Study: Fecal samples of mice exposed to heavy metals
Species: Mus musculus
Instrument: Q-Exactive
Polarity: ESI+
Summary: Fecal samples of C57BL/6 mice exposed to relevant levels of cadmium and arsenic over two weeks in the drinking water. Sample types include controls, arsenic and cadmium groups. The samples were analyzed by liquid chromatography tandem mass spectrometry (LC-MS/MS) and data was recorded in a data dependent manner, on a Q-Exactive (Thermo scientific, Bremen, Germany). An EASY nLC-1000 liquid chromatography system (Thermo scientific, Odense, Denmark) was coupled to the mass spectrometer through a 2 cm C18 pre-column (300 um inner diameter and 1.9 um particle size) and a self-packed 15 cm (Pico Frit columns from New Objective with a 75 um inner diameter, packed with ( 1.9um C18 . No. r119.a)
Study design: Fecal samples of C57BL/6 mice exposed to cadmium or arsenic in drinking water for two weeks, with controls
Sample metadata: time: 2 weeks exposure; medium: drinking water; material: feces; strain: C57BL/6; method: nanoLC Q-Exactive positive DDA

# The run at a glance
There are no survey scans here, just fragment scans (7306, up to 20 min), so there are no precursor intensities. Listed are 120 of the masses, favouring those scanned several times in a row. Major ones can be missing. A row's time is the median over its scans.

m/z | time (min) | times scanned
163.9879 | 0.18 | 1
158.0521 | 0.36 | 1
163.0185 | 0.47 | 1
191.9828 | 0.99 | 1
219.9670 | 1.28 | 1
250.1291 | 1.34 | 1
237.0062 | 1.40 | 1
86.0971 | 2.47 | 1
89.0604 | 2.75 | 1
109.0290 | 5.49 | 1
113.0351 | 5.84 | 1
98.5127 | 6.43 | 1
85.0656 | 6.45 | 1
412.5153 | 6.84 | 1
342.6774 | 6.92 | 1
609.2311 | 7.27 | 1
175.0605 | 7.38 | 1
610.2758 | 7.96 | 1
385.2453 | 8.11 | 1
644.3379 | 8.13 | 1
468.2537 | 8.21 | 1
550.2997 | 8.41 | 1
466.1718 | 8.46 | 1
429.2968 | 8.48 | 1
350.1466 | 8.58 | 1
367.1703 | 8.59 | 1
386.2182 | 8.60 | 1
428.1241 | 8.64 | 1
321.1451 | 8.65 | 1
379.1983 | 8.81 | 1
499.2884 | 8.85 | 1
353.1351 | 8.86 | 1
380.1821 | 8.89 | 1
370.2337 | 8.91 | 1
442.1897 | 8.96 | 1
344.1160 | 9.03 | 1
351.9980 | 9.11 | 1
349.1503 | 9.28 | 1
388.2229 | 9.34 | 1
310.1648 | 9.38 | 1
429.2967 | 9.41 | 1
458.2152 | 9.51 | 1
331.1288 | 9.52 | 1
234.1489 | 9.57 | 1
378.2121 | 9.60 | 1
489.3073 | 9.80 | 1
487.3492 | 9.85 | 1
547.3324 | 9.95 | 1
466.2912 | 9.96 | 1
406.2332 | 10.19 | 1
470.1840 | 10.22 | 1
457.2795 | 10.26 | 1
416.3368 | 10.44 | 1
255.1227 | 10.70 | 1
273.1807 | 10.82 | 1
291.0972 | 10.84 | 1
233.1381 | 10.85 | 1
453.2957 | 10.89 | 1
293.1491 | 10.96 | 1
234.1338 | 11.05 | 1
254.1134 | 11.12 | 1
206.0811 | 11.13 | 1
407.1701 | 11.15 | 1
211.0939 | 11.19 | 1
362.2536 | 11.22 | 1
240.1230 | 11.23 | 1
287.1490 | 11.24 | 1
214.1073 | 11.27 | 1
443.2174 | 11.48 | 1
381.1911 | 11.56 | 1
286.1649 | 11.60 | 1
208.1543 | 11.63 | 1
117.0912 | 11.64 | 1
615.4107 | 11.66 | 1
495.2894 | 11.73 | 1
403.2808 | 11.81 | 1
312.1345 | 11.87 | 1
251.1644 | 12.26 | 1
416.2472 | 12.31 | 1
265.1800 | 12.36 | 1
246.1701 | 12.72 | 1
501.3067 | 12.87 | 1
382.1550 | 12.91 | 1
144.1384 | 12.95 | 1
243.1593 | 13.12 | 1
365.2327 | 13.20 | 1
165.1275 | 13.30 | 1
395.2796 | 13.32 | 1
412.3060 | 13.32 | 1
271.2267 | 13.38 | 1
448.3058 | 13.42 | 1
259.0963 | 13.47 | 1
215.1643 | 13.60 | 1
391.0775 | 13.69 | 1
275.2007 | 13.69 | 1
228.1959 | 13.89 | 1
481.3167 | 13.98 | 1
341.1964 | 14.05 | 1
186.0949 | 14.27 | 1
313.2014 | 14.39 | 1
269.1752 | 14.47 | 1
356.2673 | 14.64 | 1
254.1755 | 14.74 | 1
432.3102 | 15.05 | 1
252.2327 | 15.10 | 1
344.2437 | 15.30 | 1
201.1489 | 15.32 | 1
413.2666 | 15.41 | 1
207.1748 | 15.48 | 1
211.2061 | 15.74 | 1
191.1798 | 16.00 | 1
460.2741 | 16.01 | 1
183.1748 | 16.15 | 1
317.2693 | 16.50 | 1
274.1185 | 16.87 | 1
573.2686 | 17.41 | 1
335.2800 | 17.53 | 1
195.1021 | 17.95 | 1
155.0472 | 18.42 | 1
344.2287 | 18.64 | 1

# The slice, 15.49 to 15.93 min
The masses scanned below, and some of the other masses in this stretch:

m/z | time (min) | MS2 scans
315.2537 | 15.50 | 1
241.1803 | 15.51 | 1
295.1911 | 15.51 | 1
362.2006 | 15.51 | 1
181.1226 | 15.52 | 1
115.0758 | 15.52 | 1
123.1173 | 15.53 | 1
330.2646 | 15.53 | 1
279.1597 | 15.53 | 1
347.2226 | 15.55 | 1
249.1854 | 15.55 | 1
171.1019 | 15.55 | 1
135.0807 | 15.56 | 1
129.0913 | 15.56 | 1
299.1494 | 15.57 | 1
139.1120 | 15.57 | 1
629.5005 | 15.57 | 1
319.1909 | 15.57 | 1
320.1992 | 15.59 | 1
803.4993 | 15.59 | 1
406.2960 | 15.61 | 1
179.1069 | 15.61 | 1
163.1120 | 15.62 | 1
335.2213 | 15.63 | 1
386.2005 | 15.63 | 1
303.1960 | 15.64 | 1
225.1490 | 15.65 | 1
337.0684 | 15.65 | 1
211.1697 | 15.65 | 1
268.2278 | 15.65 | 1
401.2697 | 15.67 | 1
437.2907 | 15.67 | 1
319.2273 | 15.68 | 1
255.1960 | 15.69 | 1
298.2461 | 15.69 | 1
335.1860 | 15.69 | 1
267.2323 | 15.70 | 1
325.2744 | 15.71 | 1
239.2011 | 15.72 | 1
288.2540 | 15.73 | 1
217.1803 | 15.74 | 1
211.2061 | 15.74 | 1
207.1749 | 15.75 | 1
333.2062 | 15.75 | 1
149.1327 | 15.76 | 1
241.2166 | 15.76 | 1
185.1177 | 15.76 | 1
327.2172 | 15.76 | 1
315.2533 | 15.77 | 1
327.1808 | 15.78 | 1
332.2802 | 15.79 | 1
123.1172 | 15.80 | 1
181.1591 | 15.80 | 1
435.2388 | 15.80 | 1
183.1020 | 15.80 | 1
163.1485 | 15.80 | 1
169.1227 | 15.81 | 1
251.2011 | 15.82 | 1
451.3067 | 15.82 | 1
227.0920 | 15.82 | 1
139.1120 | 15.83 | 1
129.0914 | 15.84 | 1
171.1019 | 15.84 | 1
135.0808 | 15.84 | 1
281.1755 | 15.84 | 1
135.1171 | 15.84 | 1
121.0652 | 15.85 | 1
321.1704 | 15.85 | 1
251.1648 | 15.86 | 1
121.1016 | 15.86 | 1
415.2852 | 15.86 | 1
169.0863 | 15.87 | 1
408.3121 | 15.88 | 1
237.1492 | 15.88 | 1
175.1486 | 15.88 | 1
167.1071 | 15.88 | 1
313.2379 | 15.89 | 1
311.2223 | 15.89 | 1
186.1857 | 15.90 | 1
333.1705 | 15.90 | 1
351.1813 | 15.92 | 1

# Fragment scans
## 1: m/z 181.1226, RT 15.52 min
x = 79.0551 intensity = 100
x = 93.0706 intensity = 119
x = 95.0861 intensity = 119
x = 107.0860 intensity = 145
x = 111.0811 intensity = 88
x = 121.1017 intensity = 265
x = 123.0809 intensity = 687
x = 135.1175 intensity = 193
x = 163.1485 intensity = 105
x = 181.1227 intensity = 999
Composition C11H17O2+; not identified further. Confidence 1.00.
Peaks:
79.0551 C6H7+ (C5H10O2 lost)
93.0706 C7H9+ (C4H8O2 lost)
95.0861 C7H11+ (C4H6O2 lost)
107.0860 C8H11+ (C3H6O2 lost)
111.0811 C7H11O+ (C4H6O lost)
121.1017 C9H13+ (C2H4O2 lost)
123.0809 C8H11O+ (C3H6O lost)
135.1175 C10H15+ (CH2O2 lost)
181.1227 C11H17O2+ precursor

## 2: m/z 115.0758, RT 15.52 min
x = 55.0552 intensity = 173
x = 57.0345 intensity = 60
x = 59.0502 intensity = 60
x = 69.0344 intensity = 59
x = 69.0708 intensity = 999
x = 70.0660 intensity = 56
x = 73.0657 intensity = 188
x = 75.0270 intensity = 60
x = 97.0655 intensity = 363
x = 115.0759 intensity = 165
Likely formula C6H10O2 ([M+H]+, ion C6H11O2+). Confidence 0.99. Likely class: Lactones.
Peaks:
55.0552 C4H7+ (C2H4O2 lost)
57.0345 C3H5O+ (C3H6O lost)
59.0502 C3H7O+ (C3H4O lost)
69.0344 C4H5O+ (C2H6O lost)
69.0708 C5H9+ (CH2O2 lost)
73.0657 C4H9O+ (C2H2O lost)
97.0655 C6H9O+ (H2O lost)
115.0759 C6H11O2+ precursor

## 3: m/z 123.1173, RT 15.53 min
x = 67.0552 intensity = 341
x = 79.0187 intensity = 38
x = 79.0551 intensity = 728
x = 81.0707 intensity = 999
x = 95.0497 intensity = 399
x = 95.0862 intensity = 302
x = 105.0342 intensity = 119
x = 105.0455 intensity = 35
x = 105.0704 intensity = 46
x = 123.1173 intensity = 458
Composition C9H15+; not identified further. Confidence 1.00.
Peaks:
67.0552 C5H7+ (C4H8 lost)
79.0551 C6H7+ (C3H8 lost)
81.0707 C6H9+ (C3H6 lost)
95.0862 C7H11+ (C2H4 lost)
123.1173 C9H15+ precursor

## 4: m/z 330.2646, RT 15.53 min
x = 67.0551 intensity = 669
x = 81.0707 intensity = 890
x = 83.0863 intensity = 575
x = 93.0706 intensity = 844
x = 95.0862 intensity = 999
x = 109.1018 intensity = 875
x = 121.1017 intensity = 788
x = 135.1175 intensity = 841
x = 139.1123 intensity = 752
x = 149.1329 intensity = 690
Likely formula C18H32O4 ([M+NH4]+, ion C18H36NO4+). Confidence 0.95.
Peaks:
67.0551 C5H7+
81.0707 C6H9+
83.0863 C6H11+
93.0706 C7H9+
95.0862 C7H11+
109.1018 C8H13+
121.1017 C9H13+
135.1175 C10H15+
139.1123 C9H15O+ (C9H21NO3 lost)
149.1329 C11H17+

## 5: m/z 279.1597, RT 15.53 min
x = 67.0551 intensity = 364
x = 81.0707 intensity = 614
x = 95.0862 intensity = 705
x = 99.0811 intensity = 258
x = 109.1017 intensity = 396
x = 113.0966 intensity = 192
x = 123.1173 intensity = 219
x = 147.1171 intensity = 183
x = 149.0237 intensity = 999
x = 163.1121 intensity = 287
Likely formula C16H22O4 ([M+H]+, ion C16H23O4+). Confidence 0.97.
Peaks:
67.0551 C5H7+
81.0707 C6H9+ (C10H14O4 lost)
95.0862 C7H11+ (C9H12O4 lost)
99.0811 C6H11O+ (C10H12O3 lost)
109.1017 C8H13+ (C8H10O4 lost)
113.0966 C7H13O+ (C9H10O3 lost)
123.1173 C9H15+ (C7H8O4 lost)
147.1171 C11H15+ (C5H8O4 lost)
149.0237 C8H5O3+ (C8H18O lost)
163.1121 C11H15O+ (C5H8O3 lost)

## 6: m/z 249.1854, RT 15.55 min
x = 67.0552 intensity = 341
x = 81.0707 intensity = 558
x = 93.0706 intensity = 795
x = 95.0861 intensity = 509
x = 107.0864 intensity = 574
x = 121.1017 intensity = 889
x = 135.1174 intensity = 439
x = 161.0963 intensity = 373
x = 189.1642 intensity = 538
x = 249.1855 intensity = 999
Composition C16H25O2+; not identified further. Confidence 1.00.
Peaks:
67.0552 C5H7+ (C11H18O2 lost)
81.0707 C6H9+ (C10H16O2 lost)
93.0706 C7H9+ (C9H16O2 lost)
95.0861 C7H11+ (C9H14O2 lost)
107.0864 C8H11+ (C8H14O2 lost)
121.1017 C9H13+ (C7H12O2 lost)
135.1174 C10H15+ (C6H10O2 lost)
161.0963 C11H13O+ (C5H12O lost)
189.1642 C14H21+ (C2H4O2 lost)
249.1855 C16H25O2+ precursor

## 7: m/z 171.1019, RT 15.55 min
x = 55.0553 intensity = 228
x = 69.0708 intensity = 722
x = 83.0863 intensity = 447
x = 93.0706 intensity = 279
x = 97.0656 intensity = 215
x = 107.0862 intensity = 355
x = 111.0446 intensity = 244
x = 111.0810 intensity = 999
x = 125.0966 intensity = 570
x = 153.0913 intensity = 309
Likely formula C9H14O3 ([M+H]+, ion C9H15O3+). Confidence 0.95.
Structure candidates for C9H14O3 [M+H]+, most likely first:
4-hydroxybut-2-enyl 2-methylbut-2-enoate, CC=C(C)C(=O)OCC=CCO, p=18%
[(Z)-hex-2-enyl] 2-oxopropanoate, CCCC=CCOC(=O)C(C)=O, p=4%
not listed, p=78%
Peaks:
55.0553 C4H7+ (C5H8O3 lost)
69.0708 C5H9+ (C4H6O3 lost)
83.0863 C6H11+ (C3H4O3 lost)
93.0706 C7H9+ (C2H6O3 lost)
97.0656 C6H9O+ (C3H6O2 lost)
107.0862 C8H11+ (CH2O2 + H2O lost)
111.0446 C6H7O2+ (C3H8O lost)
111.0810 C7H11O+ (C2H4O2 lost)
125.0966 C8H13O+ (CH2O2 lost)
153.0913 C9H13O2+ (H2O lost)

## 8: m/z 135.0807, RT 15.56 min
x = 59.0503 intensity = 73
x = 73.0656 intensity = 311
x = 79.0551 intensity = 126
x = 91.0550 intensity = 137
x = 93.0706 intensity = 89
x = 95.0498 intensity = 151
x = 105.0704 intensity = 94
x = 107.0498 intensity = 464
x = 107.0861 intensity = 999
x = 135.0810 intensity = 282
Composition C9H11O+; not identified further. Confidence 1.00.
Peaks:
59.0503 C3H7O+ (C6H4 lost)
79.0551 C6H7+ (C3H4O lost)
91.0550 C7H7+ (C2H4O lost)
93.0706 C7H9+ (C2H2O lost)
95.0498 C6H7O+ (C3H4 lost)
105.0704 C8H9+ (CH2O lost)
107.0498 C7H7O+ (C2H4 lost)
107.0861 C8H11+ (CO lost)
135.0810 C9H11O+ precursor

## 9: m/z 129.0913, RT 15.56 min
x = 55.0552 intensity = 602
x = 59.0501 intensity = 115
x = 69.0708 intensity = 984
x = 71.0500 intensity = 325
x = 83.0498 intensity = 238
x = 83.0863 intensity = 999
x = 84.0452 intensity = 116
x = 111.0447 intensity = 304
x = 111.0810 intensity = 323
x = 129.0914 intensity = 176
Likely formula C7H12O2 ([M+H]+, ion C7H13O2+). Confidence 0.90.
Peaks:
55.0552 C4H7+ (C3H6O2 lost)
59.0501 C3H7O+ (C4H6O lost)
69.0708 C5H9+ (C2H4O2 lost)
71.0500 C4H7O+ (C3H6O lost)
83.0498 C5H7O+ (C2H6O lost)
83.0863 C6H11+ (CH2O2 lost)
111.0810 C7H11O+ (H2O lost)
129.0914 C7H13O2+ precursor

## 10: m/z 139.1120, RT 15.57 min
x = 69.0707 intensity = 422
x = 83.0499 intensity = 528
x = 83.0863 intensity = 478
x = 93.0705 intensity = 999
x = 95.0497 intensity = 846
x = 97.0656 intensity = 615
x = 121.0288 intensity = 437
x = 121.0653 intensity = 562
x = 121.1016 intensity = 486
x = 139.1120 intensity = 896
Composition C9H15O+; not identified further. Confidence 1.00.
Peaks:
69.0707 C5H9+ (C4H6O lost)
83.0499 C5H7O+ (C4H8 lost)
83.0863 C6H11+ (C3H4O lost)
93.0705 C7H9+ (C2H6O lost)
95.0497 C6H7O+ (C3H8 lost)
97.0656 C6H9O+ (C3H6 lost)
121.1016 C9H13+ (H2O lost)
139.1120 C9H15O+ precursor

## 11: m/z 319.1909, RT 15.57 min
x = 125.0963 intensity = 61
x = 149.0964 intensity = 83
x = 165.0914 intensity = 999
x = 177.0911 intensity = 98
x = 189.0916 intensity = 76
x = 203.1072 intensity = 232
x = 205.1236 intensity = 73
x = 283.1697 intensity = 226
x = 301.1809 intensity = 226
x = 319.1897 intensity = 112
Composition C19H27O4+; not identified further. Confidence 1.00.
Peaks:
125.0963 C8H13O+ (C11H14O3 lost)
149.0964 C10H13O+ (C9H14O3 lost)
165.0914 C10H13O2+ (C9H14O2 lost)
177.0911 C11H13O2+ (C8H14O2 lost)
189.0916 C12H13O2+ (C7H14O2 lost)
203.1072 C13H15O2+ (C6H12O2 lost)
205.1236 C13H17O2+ (C6H10O2 lost)
283.1697 C19H23O2+ (2 H2O lost)
301.1809 C19H25O3+ (H2O lost)
319.1897 C19H27O4+ precursor

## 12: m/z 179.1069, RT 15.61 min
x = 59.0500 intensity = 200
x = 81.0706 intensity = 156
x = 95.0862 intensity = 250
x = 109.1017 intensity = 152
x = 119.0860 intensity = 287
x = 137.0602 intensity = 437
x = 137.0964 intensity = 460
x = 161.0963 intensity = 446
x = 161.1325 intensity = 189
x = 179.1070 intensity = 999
Composition C11H15O2+; not identified further. Confidence 1.00.
Peaks:
59.0500 C3H7O+ (C8H8O lost)
81.0706 C6H9+ (C5H6O2 lost)
95.0862 C7H11+ (C4H4O2 lost)
109.1017 C8H13+ (C3H2O2 lost)
119.0860 C9H11+ (C2H4O2 lost)
137.0602 C8H9O2+ (C3H6 lost)
137.0964 C9H13O+ (C2H2O lost)
161.0963 C11H13O+ (H2O lost)
179.1070 C11H15O2+ precursor

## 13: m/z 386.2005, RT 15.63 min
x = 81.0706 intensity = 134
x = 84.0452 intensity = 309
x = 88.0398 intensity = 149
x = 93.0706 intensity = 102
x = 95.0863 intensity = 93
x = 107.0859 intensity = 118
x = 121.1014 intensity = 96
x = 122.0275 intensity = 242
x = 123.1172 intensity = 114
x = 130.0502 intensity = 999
Likely formula C19H31NO5S ([M+H]+, ion C19H32NO5S+). Confidence 0.80. Likely class: Carboxylic acids and derivatives.
Peaks:
81.0706 C6H9+
84.0452 C4H6NO+
88.0398 C3H6NO2+
93.0706 C7H9+
95.0863 C7H11+
107.0859 C8H11+
121.1014 C9H13+
122.0275 C3H8NO2S+
123.1172 C9H15+
130.0502 C5H8NO3+

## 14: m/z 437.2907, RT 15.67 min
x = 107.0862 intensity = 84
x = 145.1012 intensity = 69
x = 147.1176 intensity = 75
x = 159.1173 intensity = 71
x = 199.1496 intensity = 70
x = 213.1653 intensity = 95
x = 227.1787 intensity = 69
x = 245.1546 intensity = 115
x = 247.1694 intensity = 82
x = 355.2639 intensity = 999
Likely formula C25H40O6 ([M+H]+, ion C25H41O6+). Confidence 0.88. Likely class: Steroids and steroid derivatives.
Peaks:
107.0862 C8H11+
145.1012 C11H13+
147.1176 C11H15+
159.1173 C12H15+
199.1496 C15H19+
213.1653 C16H21+
245.1546 C16H21O2+ (C9H20O4 lost)
247.1694 C16H23O2+ (C9H18O4 lost)
355.2639 C24H35O2+

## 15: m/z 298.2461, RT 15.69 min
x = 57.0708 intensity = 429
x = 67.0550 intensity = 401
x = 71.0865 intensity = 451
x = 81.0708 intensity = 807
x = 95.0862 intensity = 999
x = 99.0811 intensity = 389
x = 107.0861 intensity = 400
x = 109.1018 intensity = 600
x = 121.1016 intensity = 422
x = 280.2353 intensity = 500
Composition C18H33O3+; not identified further. The selected precursor is its M+1 isotope peak. Confidence 0.96.

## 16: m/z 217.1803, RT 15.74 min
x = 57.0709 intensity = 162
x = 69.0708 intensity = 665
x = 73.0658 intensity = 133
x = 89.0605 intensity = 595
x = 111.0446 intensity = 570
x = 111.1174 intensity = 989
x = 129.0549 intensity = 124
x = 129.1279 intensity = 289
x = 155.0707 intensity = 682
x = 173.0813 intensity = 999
Likely formula C12H24O3 ([M+H]+, ion C12H25O3+). Confidence 0.79.
Structure candidates for C12H24O3 [M+H]+, most likely first:
CC(C)C(=O)OCC(C)(C)C(O)C(C)C, p=25%
(1-hydroxy-2,2,4-trimethylpentan-3-yl) 2-methylpropanoate, CC(C)C(=O)OC(C(C)C)C(C)(C)CO, p=5%
3-hydroxy-2,4,4-trimethylpentyl 2-methylpropanoate, CC(C)C(=O)OCC(C)C(O)C(C)(C)C, p=3%
not listed, p=67%
Peaks:
57.0709 C4H9+ (C8H16O3 lost)
69.0708 C5H9+ (C7H16O3 lost)
73.0658 C4H9O+ (C8H16O2 lost)
111.1174 C8H15+ (C4H10O3 lost)
129.1279 C8H17O+ (C4H8O2 lost)

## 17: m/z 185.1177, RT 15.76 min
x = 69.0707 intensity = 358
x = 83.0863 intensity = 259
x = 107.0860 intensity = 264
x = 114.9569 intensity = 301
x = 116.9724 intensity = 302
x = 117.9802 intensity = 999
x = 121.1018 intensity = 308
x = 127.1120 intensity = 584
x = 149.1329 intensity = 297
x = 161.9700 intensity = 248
Likely formula C10H16O3 ([M+H]+, ion C10H17O3+). Confidence 0.88.
Peaks:
69.0707 C5H9+ (C5H8O3 lost)
83.0863 C6H11+ (C4H6O3 lost)
107.0860 C8H11+ (C2H6O3 lost)
121.1018 C9H13+ (CH2O2 + H2O lost)
127.1120 C8H15O+ (C2H2O2 lost)

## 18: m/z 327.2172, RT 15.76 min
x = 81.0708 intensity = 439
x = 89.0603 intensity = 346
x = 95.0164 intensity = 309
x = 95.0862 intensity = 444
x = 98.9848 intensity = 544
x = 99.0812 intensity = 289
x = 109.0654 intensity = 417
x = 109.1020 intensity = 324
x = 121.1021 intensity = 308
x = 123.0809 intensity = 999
Likely formula C18H30O5 ([M+H]+, ion C18H31O5+). Confidence 0.88.
Peaks:
81.0708 C6H9+
95.0862 C7H11+
99.0812 C6H11O+
109.0654 C7H9O+
109.1020 C8H13+
121.1021 C9H13+
123.0809 C8H11O+

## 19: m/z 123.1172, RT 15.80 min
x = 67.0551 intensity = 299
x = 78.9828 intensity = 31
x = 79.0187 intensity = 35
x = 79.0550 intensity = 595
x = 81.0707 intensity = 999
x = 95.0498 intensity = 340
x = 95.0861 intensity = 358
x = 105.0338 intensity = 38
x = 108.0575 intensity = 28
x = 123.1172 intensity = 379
Composition C9H15+; not identified further. Confidence 1.00.
Peaks:
67.0551 C5H7+ (C4H8 lost)
79.0550 C6H7+ (C3H8 lost)
81.0707 C6H9+ (C3H6 lost)
95.0861 C7H11+ (C2H4 lost)
123.1172 C9H15+ precursor

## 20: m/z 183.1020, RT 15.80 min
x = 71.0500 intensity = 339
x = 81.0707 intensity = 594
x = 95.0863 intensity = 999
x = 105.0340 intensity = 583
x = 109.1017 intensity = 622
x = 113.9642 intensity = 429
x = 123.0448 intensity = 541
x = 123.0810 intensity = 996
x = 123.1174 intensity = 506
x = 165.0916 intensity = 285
Likely formula C10H14O3 ([M+H]+, ion C10H15O3+). Confidence 0.96.
Peaks:
71.0500 C4H7O+ (C6H8O2 lost)
81.0707 C6H9+ (C4H6O3 lost)
95.0863 C7H11+ (C3H4O3 lost)
105.0340 C7H5O+
109.1017 C8H13+ (C2H2O3 lost)
123.0448 C7H7O2+ (C3H8O lost)
123.0810 C8H11O+ (C2H4O2 lost)
165.0916 C10H13O2+ (H2O lost)

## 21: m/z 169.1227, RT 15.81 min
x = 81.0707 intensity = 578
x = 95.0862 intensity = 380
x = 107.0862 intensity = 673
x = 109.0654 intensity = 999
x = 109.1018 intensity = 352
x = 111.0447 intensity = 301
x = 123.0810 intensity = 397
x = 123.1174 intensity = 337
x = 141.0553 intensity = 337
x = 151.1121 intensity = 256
Composition C10H17O2+; not identified further. Confidence 1.00.
Peaks:
81.0707 C6H9+ (C4H8O2 lost)
95.0862 C7H11+ (C3H6O2 lost)
107.0862 C8H11+ (C2H6O2 lost)
109.0654 C7H9O+ (C3H8O lost)
109.1018 C8H13+ (C2H4O2 lost)
111.0447 C6H7O2+ (C4H10 lost)
123.0810 C8H11O+ (C2H6O lost)
123.1174 C9H15+ (CH2O2 lost)
151.1121 C10H15O+ (H2O lost)

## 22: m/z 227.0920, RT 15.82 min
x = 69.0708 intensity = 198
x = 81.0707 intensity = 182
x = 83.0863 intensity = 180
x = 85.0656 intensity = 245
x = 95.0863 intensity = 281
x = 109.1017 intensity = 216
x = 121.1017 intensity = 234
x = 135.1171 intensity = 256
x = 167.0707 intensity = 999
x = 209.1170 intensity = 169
Likely formula C11H14O5 ([M+H]+, ion C11H15O5+). Confidence 0.91.
Peaks:
69.0708 C5H9+ (C6H6O5 lost)
81.0707 C6H9+ (C5H6O5 lost)
83.0863 C6H11+ (C5H4O5 lost)
85.0656 C5H9O+ (C6H6O4 lost)
95.0863 C7H11+ (C4H4O5 lost)
109.1017 C8H13+ (C3H2O5 lost)
121.1017 C9H13+ (C2H2O5 lost)
167.0707 C9H11O3+ (C2H4O2 lost)

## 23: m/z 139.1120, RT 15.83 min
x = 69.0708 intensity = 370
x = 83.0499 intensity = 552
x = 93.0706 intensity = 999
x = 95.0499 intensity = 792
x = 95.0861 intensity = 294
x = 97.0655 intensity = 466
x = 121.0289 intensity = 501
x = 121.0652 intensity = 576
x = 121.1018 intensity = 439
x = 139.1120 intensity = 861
Likely formula C9H14O ([M+H]+, ion C9H15O+). Confidence 0.83.
Peaks:
69.0708 C5H9+ (C4H6O lost)
83.0499 C5H7O+ (C4H8 lost)
93.0706 C7H9+ (C2H6O lost)
95.0499 C6H7O+ (C3H8 lost)
95.0861 C7H11+ (C2H4O lost)
97.0655 C6H9O+ (C3H6 lost)
121.1018 C9H13+ (H2O lost)
139.1120 C9H15O+ precursor

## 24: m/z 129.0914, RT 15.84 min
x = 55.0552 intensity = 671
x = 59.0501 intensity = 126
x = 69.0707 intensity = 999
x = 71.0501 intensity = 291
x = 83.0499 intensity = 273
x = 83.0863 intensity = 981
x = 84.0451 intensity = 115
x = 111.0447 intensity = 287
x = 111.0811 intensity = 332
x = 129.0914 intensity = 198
Likely formula C7H12O2 ([M+H]+, ion C7H13O2+). Confidence 0.90.
Peaks:
55.0552 C4H7+ (C3H6O2 lost)
59.0501 C3H7O+ (C4H6O lost)
69.0707 C5H9+ (C2H4O2 lost)
71.0501 C4H7O+ (C3H6O lost)
83.0499 C5H7O+ (C2H6O lost)
83.0863 C6H11+ (CH2O2 lost)
111.0811 C7H11O+ (H2O lost)
129.0914 C7H13O2+ precursor

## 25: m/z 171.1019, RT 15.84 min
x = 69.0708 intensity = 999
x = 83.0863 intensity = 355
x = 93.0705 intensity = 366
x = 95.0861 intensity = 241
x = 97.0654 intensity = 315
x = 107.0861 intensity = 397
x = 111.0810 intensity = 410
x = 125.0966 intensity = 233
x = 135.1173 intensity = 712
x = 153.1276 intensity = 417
Likely formula C9H14O3 ([M+H]+, ion C9H15O3+). Confidence 0.95.
Structure candidates for C9H14O3 [M+H]+, most likely first:
4-hydroxybut-2-enyl 2-methylbut-2-enoate, CC=C(C)C(=O)OCC=CCO, p=18%
[(Z)-hex-2-enyl] 2-oxopropanoate, CCCC=CCOC(=O)C(C)=O, p=4%
not listed, p=78%
Peaks:
69.0708 C5H9+ (C4H6O3 lost)
83.0863 C6H11+ (C3H4O3 lost)
93.0705 C7H9+ (C2H6O3 lost)
95.0861 C7H11+ (C2H4O3 lost)
97.0654 C6H9O+ (C3H6O2 lost)
107.0861 C8H11+ (CH2O2 + H2O lost)
111.0810 C7H11O+ (C2H4O2 lost)
125.0966 C8H13O+ (CH2O2 lost)

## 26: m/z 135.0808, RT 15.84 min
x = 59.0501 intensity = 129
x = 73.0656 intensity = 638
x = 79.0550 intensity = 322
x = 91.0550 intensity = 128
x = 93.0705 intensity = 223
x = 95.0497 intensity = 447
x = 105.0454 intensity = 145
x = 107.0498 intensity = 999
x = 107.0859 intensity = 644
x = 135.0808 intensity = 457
Composition C9H11O+; not identified further. Confidence 1.00.
Structure candidates for C9H10O [M+H]+, most likely first:
Cinnamic alcohol, OCC=Cc1ccccc1, p=9%
Allyl phenyl ether, C=CCOc1ccccc1, p=6%
not listed, p=85%
Peaks:
59.0501 C3H7O+ (C6H4 lost)
79.0550 C6H7+ (C3H4O lost)
91.0550 C7H7+ (C2H4O lost)
93.0705 C7H9+ (C2H2O lost)
95.0497 C6H7O+ (C3H4 lost)
107.0498 C7H7O+ (C2H4 lost)
107.0859 C8H11+ (CO lost)
135.0808 C9H11O+ precursor

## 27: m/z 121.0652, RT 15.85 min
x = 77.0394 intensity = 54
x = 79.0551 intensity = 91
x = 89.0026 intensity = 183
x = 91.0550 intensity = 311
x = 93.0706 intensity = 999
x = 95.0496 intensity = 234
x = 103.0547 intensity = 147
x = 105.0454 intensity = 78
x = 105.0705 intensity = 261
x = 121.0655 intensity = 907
Composition C8H9O+; not identified further. Confidence 1.00. Likely class: Benzene and substituted derivatives.
Peaks:
77.0394 C6H5+ (C2H4O lost)
79.0551 C6H7+ (C2H2O lost)
91.0550 C7H7+ (CH2O lost)
93.0706 C7H9+ (CO lost)
95.0496 C6H7O+ (C2H2 lost)
103.0547 C8H7+ (H2O lost)
121.0655 C8H9O+ precursor

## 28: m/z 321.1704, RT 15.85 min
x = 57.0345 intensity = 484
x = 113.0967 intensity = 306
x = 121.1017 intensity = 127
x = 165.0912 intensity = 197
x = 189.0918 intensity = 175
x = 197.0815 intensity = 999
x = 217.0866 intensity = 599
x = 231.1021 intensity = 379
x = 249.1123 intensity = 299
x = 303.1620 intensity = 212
Composition C18H25O5+; not identified further. Confidence 0.99.
Peaks:
57.0345 C3H5O+
113.0967 C7H13O+
121.1017 C9H13+
165.0912 C10H13O2+ (C8H12O3 lost)
189.0918 C12H13O2+ (C6H12O3 lost)
197.0815 C10H13O4+ (C8H12O lost)
217.0866 C13H13O3+ (C5H12O2 lost)
231.1021 C14H15O3+ (C4H10O2 lost)
249.1123 C14H17O4+ (C4H8O lost)
303.1620 C18H23O4+ (H2O lost)

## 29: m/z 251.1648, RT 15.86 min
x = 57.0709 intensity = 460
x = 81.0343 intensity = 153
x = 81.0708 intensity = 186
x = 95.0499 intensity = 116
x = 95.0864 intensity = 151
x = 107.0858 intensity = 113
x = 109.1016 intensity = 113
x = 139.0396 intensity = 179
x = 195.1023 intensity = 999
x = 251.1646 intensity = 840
Composition C15H23O3+; not identified further. Confidence 1.00.
Peaks:
57.0709 C4H9+ (C11H14O3 lost)
81.0343 C5H5O+ (C10H18O2 lost)
81.0708 C6H9+ (C9H14O3 lost)
95.0499 C6H7O+ (C9H16O2 lost)
95.0864 C7H11+ (C8H12O3 lost)
107.0858 C8H11+ (C7H12O3 lost)
109.1016 C8H13+ (C7H10O3 lost)
139.0396 C7H7O3+ (C8H16 lost)
195.1023 C11H15O3+ (C4H8 lost)
251.1646 C15H23O3+ precursor

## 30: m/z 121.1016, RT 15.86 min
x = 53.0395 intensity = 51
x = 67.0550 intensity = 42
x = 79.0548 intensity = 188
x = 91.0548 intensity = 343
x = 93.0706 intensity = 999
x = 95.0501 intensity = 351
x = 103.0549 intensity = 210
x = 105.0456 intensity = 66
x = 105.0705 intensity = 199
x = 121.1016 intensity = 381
Composition C9H13+; not identified further. Confidence 1.00.
Structure candidates for C9H14O [M+H-H2O]+, most likely first:
2-methylocta-3,5,7-trien-2-ol, C=CC=CC=CC(C)(C)O, p=6%
nona-3,5,7-trien-2-ol, CC=CC=CC=CC(C)O, p=6%
2,6-dimethylhept-5-en-3-yn-2-ol, CC(C)=CC#CC(C)(C)O, p=4%
not listed, p=84%
Peaks:
53.0395 C4H5+ (C5H8 lost)
67.0550 C5H7+ (C4H6 lost)
79.0548 C6H7+ (C3H6 lost)
91.0548 C7H7+ (C2H6 lost)
93.0706 C7H9+ (C2H4 lost)
105.0705 C8H9+ (CH4 lost)
121.1016 C9H13+ precursor

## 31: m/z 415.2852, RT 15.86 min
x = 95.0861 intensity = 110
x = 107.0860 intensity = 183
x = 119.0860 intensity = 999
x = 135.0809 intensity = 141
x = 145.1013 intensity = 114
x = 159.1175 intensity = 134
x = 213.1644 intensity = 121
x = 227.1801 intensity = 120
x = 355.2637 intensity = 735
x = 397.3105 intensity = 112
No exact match. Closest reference: cholic acid, CC(CCC(=O)O)C1CCC2C3C(O)CC4CC(O)CCC4(C)C3CC(O)C12C ([M+H-2H2O]+ 373.2737), shifted by +42.0106 (+C2H2O). That gives C26H39O4+. The formula is firmer than the structure.
Peaks:
95.0861 C7H11+
107.0860 C8H11+
119.0860 C9H11+
135.0809 C9H11O+
145.1013 C11H13+
159.1175 C12H15+
213.1644 C16H21+
227.1801 C17H23+ (C9H16O4 lost)
355.2637 C24H35O2+ (C2H4O2 lost)

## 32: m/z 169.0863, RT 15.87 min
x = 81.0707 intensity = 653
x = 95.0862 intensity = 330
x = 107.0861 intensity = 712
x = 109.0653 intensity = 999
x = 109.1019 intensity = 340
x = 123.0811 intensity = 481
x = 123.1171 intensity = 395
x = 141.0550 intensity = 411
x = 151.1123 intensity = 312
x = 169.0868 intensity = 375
Composition C9H13O3+; not identified further. Confidence 0.99.
Peaks:
81.0707 C6H9+ (C3H4O3 lost)
95.0862 C7H11+ (C2H2O3 lost)
107.0861 C8H11+ (CH2O3 lost)
109.0653 C7H9O+ (C2H4O2 lost)
123.0811 C8H11O+ (CH2O2 lost)
141.0550 C7H9O3+ (C2H4 lost)
169.0868 C9H13O3+ precursor

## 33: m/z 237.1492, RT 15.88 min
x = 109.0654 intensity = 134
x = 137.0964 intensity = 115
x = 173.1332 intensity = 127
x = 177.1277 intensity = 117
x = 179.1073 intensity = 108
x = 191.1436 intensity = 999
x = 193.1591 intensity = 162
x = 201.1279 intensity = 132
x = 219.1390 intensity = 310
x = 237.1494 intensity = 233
Likely formula C14H20O3 ([M+H]+, ion C14H21O3+). Confidence 0.96.
Peaks:
109.0654 C7H9O+ (C7H12O2 lost)
137.0964 C9H13O+ (C5H8O2 lost)
173.1332 C13H17+ (CH2O2 + H2O lost)
177.1277 C12H17O+ (C2H4O2 lost)
179.1073 C11H15O2+ (C3H6O lost)
191.1436 C13H19O+ (CH2O2 lost)
193.1591 C13H21O+ (CO2 lost)
201.1279 C14H17O+ (2 H2O lost)
219.1390 C14H19O2+ (H2O lost)
237.1494 C14H21O3+ precursor

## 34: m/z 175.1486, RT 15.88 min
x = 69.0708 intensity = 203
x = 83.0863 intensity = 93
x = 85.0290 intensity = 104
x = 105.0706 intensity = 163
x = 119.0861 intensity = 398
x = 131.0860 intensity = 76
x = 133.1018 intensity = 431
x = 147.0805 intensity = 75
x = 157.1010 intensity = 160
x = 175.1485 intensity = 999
Mass differences fit C3H6 to 133.1018, C4H8 to 119.0861. Small ions: 133.1018 C10H13+, 131.0860 C10H11+, 119.0861 C9H11+, 105.0706 C8H9+, 83.0863 C6H11+, 69.0708 C5H9+.

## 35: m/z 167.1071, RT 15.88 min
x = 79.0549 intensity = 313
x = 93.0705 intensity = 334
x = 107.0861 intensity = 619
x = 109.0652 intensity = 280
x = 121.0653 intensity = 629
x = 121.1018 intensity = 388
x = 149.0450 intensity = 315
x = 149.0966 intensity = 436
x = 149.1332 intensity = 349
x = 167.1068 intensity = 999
Composition C10H15O2+; not identified further. Confidence 1.00.
Peaks:
79.0549 C6H7+ (C4H8O2 lost)
93.0705 C7H9+ (C3H6O2 lost)
107.0861 C8H11+ (C2H4O2 lost)
109.0652 C7H9O+ (C3H6O lost)
121.0653 C8H9O+ (C2H6O lost)
121.1018 C9H13+ (CH2O2 lost)
149.0966 C10H13O+ (H2O lost)
167.1068 C10H15O2+ precursor

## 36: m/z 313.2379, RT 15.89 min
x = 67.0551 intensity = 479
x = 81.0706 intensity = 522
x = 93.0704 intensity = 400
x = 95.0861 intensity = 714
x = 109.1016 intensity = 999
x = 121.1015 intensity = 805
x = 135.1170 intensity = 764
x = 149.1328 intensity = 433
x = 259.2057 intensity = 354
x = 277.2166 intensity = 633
Composition C18H33O4+; not identified further. Confidence 1.00.
Peaks:
67.0551 C5H7+
81.0706 C6H9+
93.0704 C7H9+
95.0861 C7H11+
109.1016 C8H13+
121.1015 C9H13+ (C9H20O4 lost)
135.1170 C10H15+ (C8H18O4 lost)
149.1328 C11H17+ (C7H16O4 lost)
259.2057 C18H27O+ (3 H2O lost)
277.2166 C18H29O2+ (2 H2O lost)

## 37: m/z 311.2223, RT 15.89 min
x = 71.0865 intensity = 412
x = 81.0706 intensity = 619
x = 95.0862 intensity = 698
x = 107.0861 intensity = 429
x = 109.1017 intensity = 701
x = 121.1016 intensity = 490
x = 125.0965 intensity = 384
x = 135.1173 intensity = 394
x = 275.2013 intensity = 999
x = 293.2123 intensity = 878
Composition C18H31O4+; not identified further. Confidence 1.00.
Peaks:
71.0865 C5H11+
81.0706 C6H9+
95.0862 C7H11+
107.0861 C8H11+
109.1017 C8H13+
121.1016 C9H13+ (C9H18O4 lost)
125.0965 C8H13O+ (C10H18O3 lost)
135.1173 C10H15+ (C8H16O4 lost)
275.2013 C18H27O2+ (2 H2O lost)
293.2123 C18H29O3+ (H2O lost)

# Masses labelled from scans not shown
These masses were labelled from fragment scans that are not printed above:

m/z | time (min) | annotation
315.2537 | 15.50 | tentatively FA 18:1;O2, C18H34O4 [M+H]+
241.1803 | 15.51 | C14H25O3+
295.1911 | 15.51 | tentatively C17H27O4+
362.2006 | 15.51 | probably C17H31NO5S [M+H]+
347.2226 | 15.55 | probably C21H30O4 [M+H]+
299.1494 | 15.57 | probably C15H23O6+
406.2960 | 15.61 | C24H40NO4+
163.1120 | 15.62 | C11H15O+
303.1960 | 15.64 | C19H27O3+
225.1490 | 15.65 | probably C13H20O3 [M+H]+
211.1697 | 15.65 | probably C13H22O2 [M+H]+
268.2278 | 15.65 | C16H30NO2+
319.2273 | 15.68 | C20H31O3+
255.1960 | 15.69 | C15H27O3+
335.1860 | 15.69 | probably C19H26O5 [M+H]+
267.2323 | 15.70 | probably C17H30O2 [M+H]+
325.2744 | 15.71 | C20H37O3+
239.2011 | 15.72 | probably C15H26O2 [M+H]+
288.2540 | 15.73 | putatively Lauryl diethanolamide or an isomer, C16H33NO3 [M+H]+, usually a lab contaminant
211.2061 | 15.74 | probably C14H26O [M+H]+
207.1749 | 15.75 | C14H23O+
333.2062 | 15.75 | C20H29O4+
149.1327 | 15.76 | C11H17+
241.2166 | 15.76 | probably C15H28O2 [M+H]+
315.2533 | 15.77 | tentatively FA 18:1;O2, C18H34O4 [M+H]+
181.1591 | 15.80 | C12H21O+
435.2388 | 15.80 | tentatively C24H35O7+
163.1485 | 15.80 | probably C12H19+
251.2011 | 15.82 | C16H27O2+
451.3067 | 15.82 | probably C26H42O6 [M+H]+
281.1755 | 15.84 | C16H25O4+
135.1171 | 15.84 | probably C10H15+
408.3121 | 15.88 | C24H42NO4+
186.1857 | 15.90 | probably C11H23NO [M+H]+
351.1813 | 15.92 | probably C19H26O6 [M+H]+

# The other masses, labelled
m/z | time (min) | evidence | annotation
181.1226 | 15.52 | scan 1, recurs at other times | C11H17O2+ (perhaps background, or a peak's tail)
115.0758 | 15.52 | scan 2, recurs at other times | probably C6H10O2 [M+H]+ (perhaps background, or a peak's tail)
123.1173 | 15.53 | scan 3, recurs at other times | C9H15+ (perhaps background, or a peak's tail)
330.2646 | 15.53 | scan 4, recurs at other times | probably C18H32O4 [M+NH4]+ (perhaps background, or a peak's tail)
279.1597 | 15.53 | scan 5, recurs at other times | probably C16H22O4 [M+H]+ (perhaps background, or a peak's tail)
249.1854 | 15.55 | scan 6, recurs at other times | C16H25O2+ (perhaps background, or a peak's tail)
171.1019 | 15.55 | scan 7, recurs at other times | probably C9H14O3 [M+H]+ (perhaps background, or a peak's tail)
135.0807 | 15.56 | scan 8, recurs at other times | C9H11O+ (perhaps background, or a peak's tail)
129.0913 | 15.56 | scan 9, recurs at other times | probably C7H12O2 [M+H]+ (perhaps background, or a peak's tail)
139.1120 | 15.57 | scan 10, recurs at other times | C9H15O+ (perhaps background, or a peak's tail)
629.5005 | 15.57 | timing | probably [2M+H]+ of the molecule that gives 315.2537 (tentatively FA 18:1;O2)
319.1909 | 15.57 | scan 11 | C19H27O4+
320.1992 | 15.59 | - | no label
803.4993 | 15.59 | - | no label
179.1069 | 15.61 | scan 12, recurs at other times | C11H15O2+ (perhaps background, or a peak's tail)
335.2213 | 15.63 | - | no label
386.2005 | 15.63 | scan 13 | probably C19H31NO5S [M+H]+
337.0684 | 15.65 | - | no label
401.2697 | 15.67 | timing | probably [M+H-2H2O]+ of the molecule that gives 437.2907 (C25H40O6)
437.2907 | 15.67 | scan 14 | probably C25H40O6 [M+H]+
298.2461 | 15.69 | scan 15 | perhaps an isotope peak of C18H33O3+
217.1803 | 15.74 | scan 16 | probably C12H24O3 [M+H]+
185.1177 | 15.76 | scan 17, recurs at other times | probably C10H16O3 [M+H]+ (perhaps background, or a peak's tail)
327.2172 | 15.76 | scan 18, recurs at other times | probably C18H30O5 [M+H]+ (perhaps background, or a peak's tail)
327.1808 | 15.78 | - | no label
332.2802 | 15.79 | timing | probably [M+NH4]+ of the molecule that gives 315.2533 (tentatively FA 18:1;O2)
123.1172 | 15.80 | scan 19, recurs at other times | C9H15+ (perhaps background, or a peak's tail)
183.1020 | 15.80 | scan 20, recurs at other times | probably C10H14O3 [M+H]+ (perhaps background, or a peak's tail)
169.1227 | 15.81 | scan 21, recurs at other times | C10H17O2+ (perhaps background, or a peak's tail)
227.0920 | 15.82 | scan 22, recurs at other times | probably C11H14O5 [M+H]+ (perhaps background, or a peak's tail)
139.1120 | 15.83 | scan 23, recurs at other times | probably C9H14O [M+H]+ (perhaps background, or a peak's tail)
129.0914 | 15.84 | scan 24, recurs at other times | probably C7H12O2 [M+H]+ (perhaps background, or a peak's tail)
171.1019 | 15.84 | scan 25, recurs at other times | probably C9H14O3 [M+H]+ (perhaps background, or a peak's tail)
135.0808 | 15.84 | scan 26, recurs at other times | C9H11O+ (perhaps background, or a peak's tail)
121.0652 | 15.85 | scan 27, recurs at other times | C8H9O+ (perhaps background, or a peak's tail)
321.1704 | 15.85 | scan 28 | C18H25O5+
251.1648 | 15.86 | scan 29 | C15H23O3+
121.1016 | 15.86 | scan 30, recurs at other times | C9H13+ (perhaps background, or a peak's tail)
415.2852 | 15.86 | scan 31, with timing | probably [M+H-2H2O]+ of the molecule that gives 451.3067 (C26H42O6)
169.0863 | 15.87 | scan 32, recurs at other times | C9H13O3+ (perhaps background, or a peak's tail)
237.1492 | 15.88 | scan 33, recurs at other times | probably C14H20O3 [M+H]+ (perhaps background, or a peak's tail)
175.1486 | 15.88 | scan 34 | no label
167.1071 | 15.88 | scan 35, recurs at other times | C10H15O2+ (perhaps background, or a peak's tail)
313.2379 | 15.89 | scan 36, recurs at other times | C18H33O4+ (perhaps background, or a peak's tail)
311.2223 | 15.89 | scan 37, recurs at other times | C18H31O4+ (perhaps background, or a peak's tail)
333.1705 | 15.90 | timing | probably [M+H-H2O]+ of the molecule that gives 351.1813 (C19H26O6)

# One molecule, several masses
- At 15.50 min, 2 masses probably come from one molecule, tentatively FA 18:1;O2 (C18H34O4): 315.2537 [M+H]+ and 629.5005 [2M+H]+.
- At 15.67 min, 2 masses probably come from one molecule, C25H40O6: 437.2907 [M+H]+ and 401.2697 [M+H-2H2O]+.
- At 15.77 min, 2 masses probably come from one molecule, tentatively FA 18:1;O2 (C18H34O4): 315.2533 [M+H]+ and 332.2802 [M+NH4]+.
- At 15.82 min, 2 masses probably come from one molecule, C26H42O6: 451.3067 [M+H]+ and 415.2852 [M+H-2H2O]+.
- At 15.92 min, 2 masses probably come from one molecule, C19H26O6: 351.1813 [M+H]+ and 333.1705 [M+H-H2O]+.